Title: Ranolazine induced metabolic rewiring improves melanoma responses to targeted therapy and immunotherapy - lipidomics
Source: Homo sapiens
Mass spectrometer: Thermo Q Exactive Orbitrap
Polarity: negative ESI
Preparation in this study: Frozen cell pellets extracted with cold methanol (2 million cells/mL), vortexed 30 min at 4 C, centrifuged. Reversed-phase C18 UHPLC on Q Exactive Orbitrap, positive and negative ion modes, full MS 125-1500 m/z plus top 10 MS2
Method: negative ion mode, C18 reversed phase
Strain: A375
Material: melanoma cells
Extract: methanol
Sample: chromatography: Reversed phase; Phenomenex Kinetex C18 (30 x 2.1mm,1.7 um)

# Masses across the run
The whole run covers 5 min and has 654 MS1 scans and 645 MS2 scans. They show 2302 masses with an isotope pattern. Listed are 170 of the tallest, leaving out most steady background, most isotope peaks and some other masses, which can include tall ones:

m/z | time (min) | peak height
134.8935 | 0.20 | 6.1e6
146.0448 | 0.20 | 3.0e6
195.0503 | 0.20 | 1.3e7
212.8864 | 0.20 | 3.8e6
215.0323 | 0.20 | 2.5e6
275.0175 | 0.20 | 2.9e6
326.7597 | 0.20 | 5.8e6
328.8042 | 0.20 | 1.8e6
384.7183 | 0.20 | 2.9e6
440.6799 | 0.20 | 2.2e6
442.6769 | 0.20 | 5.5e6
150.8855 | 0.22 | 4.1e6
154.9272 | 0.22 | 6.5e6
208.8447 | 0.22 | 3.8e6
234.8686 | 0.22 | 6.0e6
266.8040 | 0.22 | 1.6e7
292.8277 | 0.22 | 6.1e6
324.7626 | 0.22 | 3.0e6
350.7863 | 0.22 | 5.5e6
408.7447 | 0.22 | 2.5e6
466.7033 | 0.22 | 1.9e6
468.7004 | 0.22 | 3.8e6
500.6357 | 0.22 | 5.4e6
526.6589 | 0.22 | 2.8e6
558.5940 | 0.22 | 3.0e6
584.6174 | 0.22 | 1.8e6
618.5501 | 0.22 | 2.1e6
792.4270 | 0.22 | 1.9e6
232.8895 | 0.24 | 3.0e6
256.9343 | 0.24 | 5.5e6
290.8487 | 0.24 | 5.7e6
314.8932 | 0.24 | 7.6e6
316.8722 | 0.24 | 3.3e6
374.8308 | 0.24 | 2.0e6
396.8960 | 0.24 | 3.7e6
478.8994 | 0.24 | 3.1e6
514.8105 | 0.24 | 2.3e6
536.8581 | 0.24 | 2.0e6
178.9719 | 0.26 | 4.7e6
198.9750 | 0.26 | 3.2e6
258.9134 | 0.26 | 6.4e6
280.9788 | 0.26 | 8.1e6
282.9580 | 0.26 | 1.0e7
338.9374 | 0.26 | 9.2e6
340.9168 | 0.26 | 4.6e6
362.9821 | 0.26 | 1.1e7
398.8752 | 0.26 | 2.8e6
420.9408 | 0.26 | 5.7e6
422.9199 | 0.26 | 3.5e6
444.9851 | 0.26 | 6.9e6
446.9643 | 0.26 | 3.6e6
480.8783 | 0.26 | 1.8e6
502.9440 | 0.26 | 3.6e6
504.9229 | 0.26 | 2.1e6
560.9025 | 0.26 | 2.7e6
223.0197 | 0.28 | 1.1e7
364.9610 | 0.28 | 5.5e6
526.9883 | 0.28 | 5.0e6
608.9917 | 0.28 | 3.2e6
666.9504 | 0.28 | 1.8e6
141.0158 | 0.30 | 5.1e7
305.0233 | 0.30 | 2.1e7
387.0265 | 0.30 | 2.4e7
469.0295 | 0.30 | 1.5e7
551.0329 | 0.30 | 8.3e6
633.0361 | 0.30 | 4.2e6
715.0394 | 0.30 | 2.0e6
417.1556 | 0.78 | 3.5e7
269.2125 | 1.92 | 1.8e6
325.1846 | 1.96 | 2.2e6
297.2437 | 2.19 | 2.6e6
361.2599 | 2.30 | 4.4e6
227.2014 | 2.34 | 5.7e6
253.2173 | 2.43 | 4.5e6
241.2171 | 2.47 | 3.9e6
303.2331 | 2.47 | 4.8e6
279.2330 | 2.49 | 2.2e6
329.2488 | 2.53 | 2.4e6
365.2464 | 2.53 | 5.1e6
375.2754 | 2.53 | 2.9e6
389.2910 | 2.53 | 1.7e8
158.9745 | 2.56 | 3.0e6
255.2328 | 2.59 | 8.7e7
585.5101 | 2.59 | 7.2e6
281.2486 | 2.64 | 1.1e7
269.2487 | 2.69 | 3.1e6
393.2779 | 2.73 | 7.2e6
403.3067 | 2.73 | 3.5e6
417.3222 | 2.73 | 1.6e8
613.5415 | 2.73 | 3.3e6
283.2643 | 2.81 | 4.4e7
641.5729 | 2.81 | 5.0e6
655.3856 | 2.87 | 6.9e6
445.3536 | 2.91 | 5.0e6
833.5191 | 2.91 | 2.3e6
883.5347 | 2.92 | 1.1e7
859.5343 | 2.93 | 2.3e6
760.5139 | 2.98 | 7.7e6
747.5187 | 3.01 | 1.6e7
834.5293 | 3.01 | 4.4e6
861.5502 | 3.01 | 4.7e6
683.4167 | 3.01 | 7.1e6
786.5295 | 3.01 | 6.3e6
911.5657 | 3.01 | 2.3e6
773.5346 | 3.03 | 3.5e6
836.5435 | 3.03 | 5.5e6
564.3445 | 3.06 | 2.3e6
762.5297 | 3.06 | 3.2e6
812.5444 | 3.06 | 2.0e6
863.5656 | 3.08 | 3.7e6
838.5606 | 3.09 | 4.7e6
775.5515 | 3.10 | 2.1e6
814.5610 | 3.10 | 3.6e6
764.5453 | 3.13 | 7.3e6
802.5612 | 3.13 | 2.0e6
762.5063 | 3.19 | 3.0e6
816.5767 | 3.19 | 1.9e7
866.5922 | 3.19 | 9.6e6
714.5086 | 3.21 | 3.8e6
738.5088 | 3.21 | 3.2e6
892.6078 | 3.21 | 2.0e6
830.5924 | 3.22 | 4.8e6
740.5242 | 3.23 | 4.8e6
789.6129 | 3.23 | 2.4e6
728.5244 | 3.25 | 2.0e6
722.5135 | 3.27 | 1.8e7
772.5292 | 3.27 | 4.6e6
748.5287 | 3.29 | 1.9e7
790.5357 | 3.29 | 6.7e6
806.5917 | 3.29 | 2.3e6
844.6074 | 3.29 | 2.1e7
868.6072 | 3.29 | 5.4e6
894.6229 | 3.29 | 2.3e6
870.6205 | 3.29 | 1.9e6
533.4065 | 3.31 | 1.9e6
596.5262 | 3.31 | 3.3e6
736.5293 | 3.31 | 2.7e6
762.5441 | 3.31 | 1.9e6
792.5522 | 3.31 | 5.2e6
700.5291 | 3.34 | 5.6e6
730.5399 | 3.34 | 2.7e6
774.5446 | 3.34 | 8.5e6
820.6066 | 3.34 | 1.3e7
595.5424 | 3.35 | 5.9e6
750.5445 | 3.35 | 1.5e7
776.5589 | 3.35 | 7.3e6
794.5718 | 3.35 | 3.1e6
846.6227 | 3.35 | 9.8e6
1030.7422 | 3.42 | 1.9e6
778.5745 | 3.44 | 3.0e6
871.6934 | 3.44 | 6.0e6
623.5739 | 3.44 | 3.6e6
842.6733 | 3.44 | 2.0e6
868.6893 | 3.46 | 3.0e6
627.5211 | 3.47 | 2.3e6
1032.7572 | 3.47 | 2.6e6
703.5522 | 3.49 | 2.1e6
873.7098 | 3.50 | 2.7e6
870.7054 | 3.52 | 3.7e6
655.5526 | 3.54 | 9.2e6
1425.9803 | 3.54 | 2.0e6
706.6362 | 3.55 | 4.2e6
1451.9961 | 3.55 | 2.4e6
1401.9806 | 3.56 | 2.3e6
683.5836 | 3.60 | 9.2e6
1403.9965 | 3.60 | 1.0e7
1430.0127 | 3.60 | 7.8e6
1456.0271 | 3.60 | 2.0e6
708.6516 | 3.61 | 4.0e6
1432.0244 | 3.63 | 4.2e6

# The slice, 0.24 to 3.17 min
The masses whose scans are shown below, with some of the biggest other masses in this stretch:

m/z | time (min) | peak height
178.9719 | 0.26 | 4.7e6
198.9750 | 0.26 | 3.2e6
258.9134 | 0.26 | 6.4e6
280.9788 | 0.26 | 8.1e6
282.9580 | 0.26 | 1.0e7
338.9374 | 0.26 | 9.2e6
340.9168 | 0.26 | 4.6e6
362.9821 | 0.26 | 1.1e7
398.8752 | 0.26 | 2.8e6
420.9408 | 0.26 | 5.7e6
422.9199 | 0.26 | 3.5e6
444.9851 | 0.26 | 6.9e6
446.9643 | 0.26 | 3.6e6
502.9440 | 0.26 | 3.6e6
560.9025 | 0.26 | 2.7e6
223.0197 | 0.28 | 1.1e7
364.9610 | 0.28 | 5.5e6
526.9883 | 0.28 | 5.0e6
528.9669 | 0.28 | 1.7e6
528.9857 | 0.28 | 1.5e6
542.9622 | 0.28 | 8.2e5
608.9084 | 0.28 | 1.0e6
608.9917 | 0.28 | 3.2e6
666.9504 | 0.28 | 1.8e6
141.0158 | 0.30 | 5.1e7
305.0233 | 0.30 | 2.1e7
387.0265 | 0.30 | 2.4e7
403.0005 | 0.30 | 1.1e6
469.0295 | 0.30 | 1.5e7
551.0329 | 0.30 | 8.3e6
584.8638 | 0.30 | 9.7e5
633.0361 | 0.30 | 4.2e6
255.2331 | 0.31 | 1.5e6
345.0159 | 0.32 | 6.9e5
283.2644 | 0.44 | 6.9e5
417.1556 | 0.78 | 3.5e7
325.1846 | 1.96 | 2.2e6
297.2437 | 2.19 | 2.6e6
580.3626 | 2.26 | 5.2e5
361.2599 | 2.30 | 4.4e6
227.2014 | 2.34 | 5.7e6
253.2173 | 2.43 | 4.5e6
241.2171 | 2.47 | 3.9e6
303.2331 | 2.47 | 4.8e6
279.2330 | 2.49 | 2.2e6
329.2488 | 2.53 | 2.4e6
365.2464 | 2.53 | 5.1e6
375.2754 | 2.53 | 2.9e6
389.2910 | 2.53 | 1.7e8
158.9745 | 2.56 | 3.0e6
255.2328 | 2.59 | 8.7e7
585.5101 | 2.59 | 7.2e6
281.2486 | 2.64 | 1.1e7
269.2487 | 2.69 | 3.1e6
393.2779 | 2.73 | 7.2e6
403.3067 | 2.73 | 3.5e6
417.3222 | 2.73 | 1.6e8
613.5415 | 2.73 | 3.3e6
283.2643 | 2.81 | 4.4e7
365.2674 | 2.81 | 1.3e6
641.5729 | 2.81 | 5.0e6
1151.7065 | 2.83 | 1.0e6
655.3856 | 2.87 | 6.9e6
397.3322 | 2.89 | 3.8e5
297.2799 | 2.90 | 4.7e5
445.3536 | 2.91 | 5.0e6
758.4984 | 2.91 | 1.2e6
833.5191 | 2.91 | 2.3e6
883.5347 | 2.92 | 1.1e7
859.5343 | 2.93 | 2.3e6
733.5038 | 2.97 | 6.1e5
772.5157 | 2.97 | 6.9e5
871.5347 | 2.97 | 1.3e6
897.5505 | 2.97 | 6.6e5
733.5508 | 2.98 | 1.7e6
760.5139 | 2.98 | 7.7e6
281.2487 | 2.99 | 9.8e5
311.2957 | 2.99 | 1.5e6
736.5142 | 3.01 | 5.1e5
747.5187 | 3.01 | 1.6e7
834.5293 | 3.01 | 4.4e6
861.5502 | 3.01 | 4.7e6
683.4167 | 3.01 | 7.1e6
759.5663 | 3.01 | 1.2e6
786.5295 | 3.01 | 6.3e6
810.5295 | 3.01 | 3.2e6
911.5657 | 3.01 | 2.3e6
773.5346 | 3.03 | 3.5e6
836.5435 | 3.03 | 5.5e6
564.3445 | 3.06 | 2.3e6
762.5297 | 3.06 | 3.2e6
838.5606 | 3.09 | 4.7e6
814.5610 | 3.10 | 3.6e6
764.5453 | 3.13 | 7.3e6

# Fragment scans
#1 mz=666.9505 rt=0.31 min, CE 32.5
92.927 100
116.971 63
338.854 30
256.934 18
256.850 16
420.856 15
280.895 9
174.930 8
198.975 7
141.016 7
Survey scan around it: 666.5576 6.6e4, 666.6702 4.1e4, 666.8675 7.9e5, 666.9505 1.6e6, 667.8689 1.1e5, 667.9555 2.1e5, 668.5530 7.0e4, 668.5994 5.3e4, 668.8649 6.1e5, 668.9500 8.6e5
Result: Reads as inorganic or metal-containing ion. Estimated probability 0.80.

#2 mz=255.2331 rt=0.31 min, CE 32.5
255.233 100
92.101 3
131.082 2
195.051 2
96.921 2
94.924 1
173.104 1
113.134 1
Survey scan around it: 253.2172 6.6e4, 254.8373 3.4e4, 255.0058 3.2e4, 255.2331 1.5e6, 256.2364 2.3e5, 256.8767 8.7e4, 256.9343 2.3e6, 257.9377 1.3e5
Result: Tentative composition C16H31O2-.

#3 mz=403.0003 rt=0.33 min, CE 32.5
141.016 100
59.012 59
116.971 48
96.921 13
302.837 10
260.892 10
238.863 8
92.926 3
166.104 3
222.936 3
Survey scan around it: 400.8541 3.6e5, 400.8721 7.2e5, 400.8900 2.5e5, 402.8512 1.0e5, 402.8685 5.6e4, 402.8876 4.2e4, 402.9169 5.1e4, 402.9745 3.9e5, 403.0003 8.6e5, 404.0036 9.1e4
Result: Likely salt cluster ion: C8H15O12PNa3-. A better scan would help confirm this. Estimated probability 0.95.

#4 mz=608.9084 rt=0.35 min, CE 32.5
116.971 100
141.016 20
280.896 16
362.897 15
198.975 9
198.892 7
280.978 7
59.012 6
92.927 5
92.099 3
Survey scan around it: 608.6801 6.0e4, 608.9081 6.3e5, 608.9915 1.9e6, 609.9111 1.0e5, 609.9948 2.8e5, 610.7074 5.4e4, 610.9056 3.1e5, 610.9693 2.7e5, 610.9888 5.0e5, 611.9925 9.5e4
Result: Reads as inorganic or metal-containing ion. Estimated probability 0.80. The spectrum may be mixed.

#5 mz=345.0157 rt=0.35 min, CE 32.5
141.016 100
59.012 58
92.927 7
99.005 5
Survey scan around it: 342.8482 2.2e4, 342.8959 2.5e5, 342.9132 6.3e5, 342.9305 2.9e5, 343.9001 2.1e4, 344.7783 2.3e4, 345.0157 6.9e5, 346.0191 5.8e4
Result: Likely salt cluster ion: C8H13O9Na4-. A better scan would help confirm this. Estimated probability 0.89.

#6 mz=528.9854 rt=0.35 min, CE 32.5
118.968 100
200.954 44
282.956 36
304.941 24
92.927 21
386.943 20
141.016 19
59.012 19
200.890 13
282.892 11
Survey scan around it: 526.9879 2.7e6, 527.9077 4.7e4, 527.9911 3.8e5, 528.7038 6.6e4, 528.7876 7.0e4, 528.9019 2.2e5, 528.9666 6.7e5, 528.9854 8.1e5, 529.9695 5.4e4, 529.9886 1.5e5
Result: Reads as inorganic or metal-containing ion. Estimated probability 0.80. The spectrum may be mixed.

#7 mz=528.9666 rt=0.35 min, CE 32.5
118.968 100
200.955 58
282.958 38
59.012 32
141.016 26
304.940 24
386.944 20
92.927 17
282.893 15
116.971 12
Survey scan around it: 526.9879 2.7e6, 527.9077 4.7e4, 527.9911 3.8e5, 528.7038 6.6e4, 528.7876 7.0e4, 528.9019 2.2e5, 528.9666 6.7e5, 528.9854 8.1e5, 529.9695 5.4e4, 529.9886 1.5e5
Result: Reads as inorganic or metal-containing ion. Estimated probability 0.80. The spectrum may be mixed.

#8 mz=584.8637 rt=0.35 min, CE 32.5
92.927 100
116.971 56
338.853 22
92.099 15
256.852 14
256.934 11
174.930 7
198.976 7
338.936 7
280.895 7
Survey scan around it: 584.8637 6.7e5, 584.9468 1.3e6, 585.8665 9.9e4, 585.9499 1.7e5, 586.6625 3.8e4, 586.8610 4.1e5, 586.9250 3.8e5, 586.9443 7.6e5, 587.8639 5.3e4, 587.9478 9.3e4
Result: Reads as inorganic or metal-containing ion. Estimated probability 0.65. The spectrum may be mixed.

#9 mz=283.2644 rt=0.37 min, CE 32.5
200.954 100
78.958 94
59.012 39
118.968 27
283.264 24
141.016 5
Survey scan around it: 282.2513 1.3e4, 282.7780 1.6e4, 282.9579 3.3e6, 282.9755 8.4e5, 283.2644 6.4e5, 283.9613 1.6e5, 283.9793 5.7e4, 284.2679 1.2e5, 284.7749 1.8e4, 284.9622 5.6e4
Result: Likely formula C18H36O2 ([M-H]-, ion C18H35O2-). Much of the strong signal is not assigned to this ion. The spectrum may be mixed.

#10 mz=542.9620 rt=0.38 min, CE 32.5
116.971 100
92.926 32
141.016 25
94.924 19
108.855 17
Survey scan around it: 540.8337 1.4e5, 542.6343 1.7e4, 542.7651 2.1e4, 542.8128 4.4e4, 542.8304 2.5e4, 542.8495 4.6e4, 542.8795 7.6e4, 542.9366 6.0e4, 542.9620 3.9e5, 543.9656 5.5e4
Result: Reads as inorganic or metal-containing ion. Estimated probability 0.80.

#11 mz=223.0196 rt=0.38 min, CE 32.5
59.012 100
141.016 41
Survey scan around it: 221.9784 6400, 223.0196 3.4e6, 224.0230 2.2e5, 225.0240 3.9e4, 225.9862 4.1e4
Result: Likely salt cluster ion: C6H9O6Na2-. Estimated probability 0.97.

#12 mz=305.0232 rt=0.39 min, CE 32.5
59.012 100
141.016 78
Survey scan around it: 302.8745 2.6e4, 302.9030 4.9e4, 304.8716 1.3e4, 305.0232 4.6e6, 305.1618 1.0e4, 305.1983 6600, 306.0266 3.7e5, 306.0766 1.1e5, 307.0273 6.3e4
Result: Likely salt cluster ion: C8H12O8Na3-. Estimated probability 0.97.

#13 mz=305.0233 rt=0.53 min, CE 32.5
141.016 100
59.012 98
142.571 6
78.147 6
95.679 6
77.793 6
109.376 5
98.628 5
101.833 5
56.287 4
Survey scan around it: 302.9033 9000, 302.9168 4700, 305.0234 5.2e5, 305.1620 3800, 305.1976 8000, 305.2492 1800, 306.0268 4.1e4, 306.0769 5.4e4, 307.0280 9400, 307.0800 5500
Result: Likely salt cluster ion: C8H12O8Na3-. Estimated probability 0.97.

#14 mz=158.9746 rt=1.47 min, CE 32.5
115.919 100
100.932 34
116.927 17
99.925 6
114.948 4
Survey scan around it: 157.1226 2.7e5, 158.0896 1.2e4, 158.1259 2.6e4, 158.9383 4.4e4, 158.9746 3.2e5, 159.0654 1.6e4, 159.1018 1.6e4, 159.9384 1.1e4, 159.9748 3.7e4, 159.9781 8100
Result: Reads as inorganic or metal-containing ion. Estimated probability 0.80.

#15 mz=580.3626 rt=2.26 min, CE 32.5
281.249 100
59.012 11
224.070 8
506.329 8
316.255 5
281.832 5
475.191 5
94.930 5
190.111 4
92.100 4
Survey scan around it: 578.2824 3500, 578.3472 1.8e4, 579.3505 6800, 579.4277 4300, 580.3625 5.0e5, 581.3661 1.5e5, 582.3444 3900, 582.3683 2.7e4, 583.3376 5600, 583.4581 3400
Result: The ion is C28H55NO9P-. A better scan would help confirm this. Estimated probability 0.90.
Fragment ions: 224.070 C7H15NO5P-; 281.249 C18H33O2-

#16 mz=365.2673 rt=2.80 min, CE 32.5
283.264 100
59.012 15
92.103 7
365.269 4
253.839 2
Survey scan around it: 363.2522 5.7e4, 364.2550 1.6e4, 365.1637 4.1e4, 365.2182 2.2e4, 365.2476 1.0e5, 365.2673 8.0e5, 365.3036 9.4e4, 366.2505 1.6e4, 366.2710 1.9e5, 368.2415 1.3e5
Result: Tentative composition C20H38NaO4-. This ion alone may not settle the call. Estimated probability 0.59.
Fragment ions: 283.264 C18H35O2- loss of C2H3NaO2; 365.269 C20H38NaO4- (precursor)

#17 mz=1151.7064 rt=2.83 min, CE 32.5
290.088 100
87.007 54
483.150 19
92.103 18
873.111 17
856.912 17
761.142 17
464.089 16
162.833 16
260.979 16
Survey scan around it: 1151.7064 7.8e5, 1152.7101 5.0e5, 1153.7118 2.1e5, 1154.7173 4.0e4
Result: Tentatively GM3 d18:1/16:0, CCCCCCCCCCCCCC=CC(O)C(COC1OC(CO)C(OC2OC(CO)C(O)C(OC3(C(=O)O)CC(O)C(NC(C)=O)C(C(O)C(O)CO)O3)C2O)C(O)C1O)NC(=O)CCCCCCCCCCCCCCC or a related isomer (C57H104N2O21, [M-H]-).

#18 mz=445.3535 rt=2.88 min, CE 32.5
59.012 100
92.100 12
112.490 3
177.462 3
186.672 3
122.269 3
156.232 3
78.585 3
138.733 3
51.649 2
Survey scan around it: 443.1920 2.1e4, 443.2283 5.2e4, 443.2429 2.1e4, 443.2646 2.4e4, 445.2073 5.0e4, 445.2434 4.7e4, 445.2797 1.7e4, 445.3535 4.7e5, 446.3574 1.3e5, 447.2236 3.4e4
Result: Tentative composition C25H49O6-. A better scan would help confirm this.

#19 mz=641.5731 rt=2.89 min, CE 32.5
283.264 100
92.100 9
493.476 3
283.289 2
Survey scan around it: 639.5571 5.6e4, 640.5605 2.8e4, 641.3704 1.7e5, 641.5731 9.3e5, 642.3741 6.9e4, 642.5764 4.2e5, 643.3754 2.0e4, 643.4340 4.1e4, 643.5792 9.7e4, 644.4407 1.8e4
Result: The ion is C39H77O6-. A better scan would help confirm this. Estimated probability 0.93.
Fragment ions: 283.264 C18H35O2-

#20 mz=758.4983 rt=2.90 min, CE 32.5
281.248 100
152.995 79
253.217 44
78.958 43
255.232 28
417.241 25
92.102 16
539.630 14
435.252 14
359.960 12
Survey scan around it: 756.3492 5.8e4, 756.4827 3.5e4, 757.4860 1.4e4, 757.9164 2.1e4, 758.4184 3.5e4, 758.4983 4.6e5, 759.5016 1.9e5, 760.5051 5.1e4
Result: Likely formula C40H74NO10P ([M-H]-, ion C40H73NO10P-). A better scan would help confirm this. Estimated probability 0.93.
Fragment ions: 152.995 C3H6O5P-; 253.217 C16H29O2-; 255.232 C16H31O2-; 281.248 C18H33O2-; 417.241 C21H38O6P-; 435.252 C21H40O7P-

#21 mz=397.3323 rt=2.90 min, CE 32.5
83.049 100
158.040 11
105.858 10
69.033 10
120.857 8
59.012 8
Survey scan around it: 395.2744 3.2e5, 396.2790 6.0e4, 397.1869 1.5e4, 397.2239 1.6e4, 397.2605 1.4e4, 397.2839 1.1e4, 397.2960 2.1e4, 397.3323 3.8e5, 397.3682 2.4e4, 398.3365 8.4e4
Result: Tentative composition C24H45O4-.

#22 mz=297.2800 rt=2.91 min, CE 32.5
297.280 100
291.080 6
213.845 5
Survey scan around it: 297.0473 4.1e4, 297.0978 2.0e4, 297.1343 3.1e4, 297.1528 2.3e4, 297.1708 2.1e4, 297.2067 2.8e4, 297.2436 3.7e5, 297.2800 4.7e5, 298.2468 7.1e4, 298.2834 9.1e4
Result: Tentative composition C19H37O2-. A better scan would help confirm this. The spectrum may be mixed.

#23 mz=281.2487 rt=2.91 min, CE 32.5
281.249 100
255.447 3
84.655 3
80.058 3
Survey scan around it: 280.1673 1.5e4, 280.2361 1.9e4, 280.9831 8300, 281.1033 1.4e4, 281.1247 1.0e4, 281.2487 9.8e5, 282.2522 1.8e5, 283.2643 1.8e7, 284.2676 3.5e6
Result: Tentative composition C18H33O2-. A better scan would help confirm this.

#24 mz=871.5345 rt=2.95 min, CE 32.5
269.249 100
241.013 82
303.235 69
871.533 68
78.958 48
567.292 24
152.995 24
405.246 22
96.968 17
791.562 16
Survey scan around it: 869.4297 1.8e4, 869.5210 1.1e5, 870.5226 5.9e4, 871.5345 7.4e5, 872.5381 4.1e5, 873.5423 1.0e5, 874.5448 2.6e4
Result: The ion is C46H80O13P-. A better scan would help confirm this.

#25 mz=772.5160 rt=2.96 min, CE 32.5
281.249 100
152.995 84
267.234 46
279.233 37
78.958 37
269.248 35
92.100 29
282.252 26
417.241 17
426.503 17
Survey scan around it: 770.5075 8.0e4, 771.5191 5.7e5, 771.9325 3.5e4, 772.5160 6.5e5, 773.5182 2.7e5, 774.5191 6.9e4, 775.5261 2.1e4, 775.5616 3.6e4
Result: Tentative composition C41H75NO10P-. A better scan would help confirm this.

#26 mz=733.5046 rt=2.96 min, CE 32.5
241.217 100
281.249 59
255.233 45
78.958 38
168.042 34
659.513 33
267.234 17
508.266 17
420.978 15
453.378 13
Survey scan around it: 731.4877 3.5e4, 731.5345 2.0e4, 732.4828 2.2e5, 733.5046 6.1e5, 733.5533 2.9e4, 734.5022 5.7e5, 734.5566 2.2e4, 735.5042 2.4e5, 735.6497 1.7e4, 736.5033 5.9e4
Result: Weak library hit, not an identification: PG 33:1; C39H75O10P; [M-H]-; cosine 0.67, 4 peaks.

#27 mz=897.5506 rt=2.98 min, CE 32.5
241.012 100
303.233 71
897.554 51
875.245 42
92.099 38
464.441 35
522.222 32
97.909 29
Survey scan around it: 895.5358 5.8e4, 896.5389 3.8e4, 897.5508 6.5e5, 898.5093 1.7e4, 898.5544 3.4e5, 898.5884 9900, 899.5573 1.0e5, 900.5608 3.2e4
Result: Probably PI 39:5, C48H83O13P, as [M-H]-. Estimated probability 0.72.
Fragment ions: 241.012 C6H10O8P-; 303.233 C20H31O2-; 522.222 C23H39O11P-•; 897.554 C48H82O13P- (precursor)

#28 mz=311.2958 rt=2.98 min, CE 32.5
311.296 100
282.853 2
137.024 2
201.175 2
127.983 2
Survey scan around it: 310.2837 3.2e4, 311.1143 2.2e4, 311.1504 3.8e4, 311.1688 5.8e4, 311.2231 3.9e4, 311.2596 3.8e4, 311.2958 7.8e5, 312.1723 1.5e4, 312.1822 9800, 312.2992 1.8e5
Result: Tentative composition C20H39O2-.

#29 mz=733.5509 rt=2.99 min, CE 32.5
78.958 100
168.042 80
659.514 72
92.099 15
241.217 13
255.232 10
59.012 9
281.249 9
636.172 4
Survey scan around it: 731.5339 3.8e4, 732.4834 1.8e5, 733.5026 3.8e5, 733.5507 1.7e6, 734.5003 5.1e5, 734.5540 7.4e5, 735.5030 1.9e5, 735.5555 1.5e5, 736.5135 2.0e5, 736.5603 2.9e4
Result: The ion is C39H78N2O8P-. Estimated probability 0.99.
Fragment ions: 168.042 C4H11NO4P-; 241.217 C15H29O2-; 255.232 C16H31O2-; 281.249 C18H33O2-; 659.514 C36H72N2O6P- loss of C3H6O2

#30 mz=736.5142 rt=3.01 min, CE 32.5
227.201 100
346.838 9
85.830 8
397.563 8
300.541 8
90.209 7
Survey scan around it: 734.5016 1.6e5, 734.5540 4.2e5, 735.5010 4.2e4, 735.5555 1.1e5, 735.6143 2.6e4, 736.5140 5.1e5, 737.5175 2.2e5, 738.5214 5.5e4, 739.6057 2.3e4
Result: Tentative composition C38H75NO10P-. A better scan would help confirm this. Estimated probability 0.89.
Fragment ions: 227.201 C14H27O2-

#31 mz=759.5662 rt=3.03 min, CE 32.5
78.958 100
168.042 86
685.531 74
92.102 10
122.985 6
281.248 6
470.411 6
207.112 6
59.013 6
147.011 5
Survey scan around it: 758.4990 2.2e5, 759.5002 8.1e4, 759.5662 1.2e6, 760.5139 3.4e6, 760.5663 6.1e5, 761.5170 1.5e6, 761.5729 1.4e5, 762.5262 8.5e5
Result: The ion is C41H80N2O8P-.

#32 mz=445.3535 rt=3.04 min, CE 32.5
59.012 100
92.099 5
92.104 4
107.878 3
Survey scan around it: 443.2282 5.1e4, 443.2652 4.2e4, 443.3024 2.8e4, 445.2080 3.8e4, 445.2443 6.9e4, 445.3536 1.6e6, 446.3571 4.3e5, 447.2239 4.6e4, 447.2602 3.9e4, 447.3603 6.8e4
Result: Tentative composition C25H49O6-. A better scan would help confirm this.

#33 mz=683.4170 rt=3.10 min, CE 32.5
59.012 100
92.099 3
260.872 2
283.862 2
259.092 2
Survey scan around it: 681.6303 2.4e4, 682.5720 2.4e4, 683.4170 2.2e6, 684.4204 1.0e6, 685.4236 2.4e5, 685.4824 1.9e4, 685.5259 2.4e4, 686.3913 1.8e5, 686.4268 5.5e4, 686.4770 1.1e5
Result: Tentative composition C40H59O9-. A better scan would help confirm this.

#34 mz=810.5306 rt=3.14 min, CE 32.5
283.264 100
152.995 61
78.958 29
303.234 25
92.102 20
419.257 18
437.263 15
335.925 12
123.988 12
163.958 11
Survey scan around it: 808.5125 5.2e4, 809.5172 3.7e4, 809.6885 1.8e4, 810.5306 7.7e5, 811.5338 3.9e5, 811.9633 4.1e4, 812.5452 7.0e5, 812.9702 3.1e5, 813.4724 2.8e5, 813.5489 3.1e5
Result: Likely formula C44H78NO10P ([M-H]-, ion C44H77NO10P-).

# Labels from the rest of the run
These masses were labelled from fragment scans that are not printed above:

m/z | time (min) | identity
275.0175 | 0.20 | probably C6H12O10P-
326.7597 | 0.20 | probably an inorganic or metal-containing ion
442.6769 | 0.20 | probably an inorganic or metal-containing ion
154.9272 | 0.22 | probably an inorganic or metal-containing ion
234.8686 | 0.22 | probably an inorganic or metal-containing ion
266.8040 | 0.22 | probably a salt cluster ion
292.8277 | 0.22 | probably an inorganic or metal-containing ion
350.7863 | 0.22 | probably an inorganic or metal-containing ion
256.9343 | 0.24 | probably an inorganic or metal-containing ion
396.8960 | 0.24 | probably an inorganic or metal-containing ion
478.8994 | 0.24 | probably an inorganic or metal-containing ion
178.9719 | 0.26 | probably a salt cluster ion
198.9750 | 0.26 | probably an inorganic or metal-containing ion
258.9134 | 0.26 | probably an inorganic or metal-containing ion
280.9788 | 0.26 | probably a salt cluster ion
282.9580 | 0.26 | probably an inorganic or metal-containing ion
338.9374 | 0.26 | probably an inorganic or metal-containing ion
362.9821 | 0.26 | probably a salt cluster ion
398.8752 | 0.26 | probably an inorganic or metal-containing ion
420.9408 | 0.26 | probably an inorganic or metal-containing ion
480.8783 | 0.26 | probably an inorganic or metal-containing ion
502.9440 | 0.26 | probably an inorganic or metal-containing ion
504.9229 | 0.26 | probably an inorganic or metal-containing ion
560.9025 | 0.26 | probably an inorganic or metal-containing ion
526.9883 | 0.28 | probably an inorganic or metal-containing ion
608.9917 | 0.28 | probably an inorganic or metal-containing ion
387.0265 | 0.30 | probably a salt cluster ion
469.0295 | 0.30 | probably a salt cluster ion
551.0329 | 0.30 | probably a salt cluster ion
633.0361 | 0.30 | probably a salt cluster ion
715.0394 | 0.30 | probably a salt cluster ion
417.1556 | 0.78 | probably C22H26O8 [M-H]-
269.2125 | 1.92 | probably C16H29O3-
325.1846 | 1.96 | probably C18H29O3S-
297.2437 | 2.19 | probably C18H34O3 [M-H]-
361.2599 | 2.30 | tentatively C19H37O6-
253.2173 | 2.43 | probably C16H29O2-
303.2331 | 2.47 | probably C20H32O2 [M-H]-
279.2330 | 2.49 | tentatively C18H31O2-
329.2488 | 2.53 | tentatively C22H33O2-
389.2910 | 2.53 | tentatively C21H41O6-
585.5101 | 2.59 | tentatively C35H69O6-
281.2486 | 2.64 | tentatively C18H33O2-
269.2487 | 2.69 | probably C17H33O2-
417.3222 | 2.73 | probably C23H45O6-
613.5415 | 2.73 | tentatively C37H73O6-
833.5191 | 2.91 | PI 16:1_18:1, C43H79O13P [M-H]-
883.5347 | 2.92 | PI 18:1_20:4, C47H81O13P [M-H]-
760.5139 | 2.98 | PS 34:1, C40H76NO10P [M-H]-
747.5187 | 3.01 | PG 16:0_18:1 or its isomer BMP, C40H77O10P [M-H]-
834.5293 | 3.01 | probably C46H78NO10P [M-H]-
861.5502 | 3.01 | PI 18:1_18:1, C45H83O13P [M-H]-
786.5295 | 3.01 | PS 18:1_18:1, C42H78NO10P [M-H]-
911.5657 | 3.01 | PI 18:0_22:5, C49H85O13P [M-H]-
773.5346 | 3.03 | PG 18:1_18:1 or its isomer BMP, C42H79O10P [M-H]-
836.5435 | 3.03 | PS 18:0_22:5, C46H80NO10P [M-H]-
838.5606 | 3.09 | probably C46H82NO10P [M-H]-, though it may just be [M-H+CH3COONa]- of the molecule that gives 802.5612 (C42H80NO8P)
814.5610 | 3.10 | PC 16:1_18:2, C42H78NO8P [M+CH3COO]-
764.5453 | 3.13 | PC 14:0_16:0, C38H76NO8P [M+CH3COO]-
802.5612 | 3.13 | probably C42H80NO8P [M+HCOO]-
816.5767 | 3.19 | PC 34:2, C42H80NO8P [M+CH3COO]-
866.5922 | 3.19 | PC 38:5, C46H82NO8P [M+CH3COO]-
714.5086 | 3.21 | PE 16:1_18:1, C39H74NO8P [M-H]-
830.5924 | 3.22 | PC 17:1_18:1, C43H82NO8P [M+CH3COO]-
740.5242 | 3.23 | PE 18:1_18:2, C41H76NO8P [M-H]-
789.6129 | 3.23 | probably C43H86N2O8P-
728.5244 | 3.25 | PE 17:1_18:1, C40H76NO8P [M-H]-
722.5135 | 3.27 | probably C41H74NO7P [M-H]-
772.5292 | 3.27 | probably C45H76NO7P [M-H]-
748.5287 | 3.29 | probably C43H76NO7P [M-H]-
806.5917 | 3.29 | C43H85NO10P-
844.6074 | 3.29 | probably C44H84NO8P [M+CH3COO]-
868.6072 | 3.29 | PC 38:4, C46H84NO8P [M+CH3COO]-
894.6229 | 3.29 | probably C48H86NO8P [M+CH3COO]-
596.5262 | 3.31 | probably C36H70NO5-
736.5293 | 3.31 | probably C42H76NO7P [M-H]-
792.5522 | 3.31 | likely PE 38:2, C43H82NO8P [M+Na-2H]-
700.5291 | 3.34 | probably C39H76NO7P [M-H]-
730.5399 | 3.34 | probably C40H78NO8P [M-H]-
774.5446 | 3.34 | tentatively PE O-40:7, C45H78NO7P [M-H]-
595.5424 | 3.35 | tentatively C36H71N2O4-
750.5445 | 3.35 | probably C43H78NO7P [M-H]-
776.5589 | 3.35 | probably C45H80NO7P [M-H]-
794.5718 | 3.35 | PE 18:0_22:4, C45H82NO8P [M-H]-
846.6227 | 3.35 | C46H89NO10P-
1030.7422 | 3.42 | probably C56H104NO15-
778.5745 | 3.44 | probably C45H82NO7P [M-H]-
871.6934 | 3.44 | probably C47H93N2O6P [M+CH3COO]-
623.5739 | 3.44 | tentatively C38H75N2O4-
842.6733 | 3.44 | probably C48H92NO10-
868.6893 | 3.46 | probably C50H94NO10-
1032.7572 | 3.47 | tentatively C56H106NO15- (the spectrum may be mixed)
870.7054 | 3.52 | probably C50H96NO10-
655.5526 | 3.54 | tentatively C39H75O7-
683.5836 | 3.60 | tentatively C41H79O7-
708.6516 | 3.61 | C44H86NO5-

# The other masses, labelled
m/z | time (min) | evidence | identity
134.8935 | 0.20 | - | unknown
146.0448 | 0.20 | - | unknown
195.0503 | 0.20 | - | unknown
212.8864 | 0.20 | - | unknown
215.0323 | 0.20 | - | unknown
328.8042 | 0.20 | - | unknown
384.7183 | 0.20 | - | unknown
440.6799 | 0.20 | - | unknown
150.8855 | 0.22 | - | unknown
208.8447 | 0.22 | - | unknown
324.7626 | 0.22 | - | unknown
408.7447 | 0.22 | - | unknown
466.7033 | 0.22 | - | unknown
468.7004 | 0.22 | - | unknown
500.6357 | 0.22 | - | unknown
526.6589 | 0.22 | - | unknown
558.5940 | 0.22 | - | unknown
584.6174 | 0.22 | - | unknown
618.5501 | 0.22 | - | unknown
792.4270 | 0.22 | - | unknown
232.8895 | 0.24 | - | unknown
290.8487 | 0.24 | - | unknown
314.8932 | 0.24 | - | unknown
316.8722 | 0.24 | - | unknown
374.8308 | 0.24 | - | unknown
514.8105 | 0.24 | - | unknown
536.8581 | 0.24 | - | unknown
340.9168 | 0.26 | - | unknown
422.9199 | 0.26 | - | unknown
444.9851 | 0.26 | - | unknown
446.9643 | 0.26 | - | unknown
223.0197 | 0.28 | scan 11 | probably a salt cluster ion
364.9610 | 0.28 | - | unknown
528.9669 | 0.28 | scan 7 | probably an inorganic or metal-containing ion
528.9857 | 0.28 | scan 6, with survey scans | probably an isotope peak of 526.9883
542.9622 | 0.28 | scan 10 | probably an inorganic or metal-containing ion
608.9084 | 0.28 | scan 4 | probably an inorganic or metal-containing ion
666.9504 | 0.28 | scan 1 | probably an inorganic or metal-containing ion
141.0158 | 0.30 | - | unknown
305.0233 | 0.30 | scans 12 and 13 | probably a salt cluster ion
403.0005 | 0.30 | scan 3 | probably a salt cluster ion
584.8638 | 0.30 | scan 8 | probably an inorganic or metal-containing ion
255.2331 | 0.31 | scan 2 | tentatively C16H31O2-
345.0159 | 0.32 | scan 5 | probably a salt cluster ion
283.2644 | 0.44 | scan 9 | probably C18H36O2 [M-H]- (the spectrum may be mixed)
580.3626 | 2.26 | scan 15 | probably C28H55NO9P-
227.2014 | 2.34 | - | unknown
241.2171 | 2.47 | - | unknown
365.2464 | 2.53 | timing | probably [M+Cl]- of the molecule that gives 389.2910 (tentatively C19H38O4)
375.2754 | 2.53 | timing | probably [M+HCOO]- of the molecule that gives 389.2910 (tentatively C19H38O4)
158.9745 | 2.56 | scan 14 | probably an inorganic or metal-containing ion
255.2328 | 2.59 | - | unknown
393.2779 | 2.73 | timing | probably [M+Cl]- of the molecule that gives 417.3222 (C21H42O4)
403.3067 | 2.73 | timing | probably [M+HCOO]- of the molecule that gives 417.3222 (C21H42O4)
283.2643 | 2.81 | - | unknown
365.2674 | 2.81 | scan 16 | tentatively C20H38NaO4-
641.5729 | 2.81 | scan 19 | probably C39H77O6-
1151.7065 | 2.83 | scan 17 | tentatively GM3 d18:1/16:0 or an isomer, C57H104N2O21 [M-H]-
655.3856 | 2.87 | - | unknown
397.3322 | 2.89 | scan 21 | tentatively C24H45O4-
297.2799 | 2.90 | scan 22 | tentatively C19H37O2- (the spectrum may be mixed)
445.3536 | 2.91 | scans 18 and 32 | tentatively C25H49O6-
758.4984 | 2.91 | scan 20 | probably C40H74NO10P [M-H]-
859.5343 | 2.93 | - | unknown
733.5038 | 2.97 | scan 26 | unknown
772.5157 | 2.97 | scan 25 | tentatively C41H75NO10P-
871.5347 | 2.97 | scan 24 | probably C46H80O13P-
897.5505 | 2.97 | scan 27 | likely PI 39:5, C48H83O13P [M-H]-
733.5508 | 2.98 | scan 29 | C39H78N2O8P-
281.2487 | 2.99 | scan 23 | tentatively C18H33O2-
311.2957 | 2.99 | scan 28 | tentatively C20H39O2-
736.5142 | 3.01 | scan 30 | tentatively C38H75NO10P-
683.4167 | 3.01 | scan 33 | tentatively C40H59O9-
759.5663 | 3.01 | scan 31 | probably C41H80N2O8P-
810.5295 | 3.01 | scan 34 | probably C44H78NO10P [M-H]-
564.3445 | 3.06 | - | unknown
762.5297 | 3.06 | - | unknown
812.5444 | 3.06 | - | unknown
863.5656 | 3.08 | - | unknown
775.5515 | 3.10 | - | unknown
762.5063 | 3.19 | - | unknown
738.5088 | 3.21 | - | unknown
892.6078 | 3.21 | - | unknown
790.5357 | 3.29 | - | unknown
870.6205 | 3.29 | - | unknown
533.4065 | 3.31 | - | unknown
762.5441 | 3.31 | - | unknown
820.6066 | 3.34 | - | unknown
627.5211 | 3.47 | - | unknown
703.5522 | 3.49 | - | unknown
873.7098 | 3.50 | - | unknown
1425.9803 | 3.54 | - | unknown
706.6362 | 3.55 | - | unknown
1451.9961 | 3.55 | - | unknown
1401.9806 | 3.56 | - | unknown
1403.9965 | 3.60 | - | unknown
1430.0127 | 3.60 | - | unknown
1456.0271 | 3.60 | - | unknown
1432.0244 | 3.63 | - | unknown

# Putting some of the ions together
- At 2.53 min, 3 masses probably come from one molecule, C19H38O4: 389.2910 [M+CH3COO]-, 375.2754 [M+HCOO]- and 365.2464 [M+Cl]-.
- At 2.73 min, 3 masses probably come from one molecule, C21H42O4: 417.3222 [M+CH3COO]-, 403.3067 [M+HCOO]- and 393.2779 [M+Cl]-.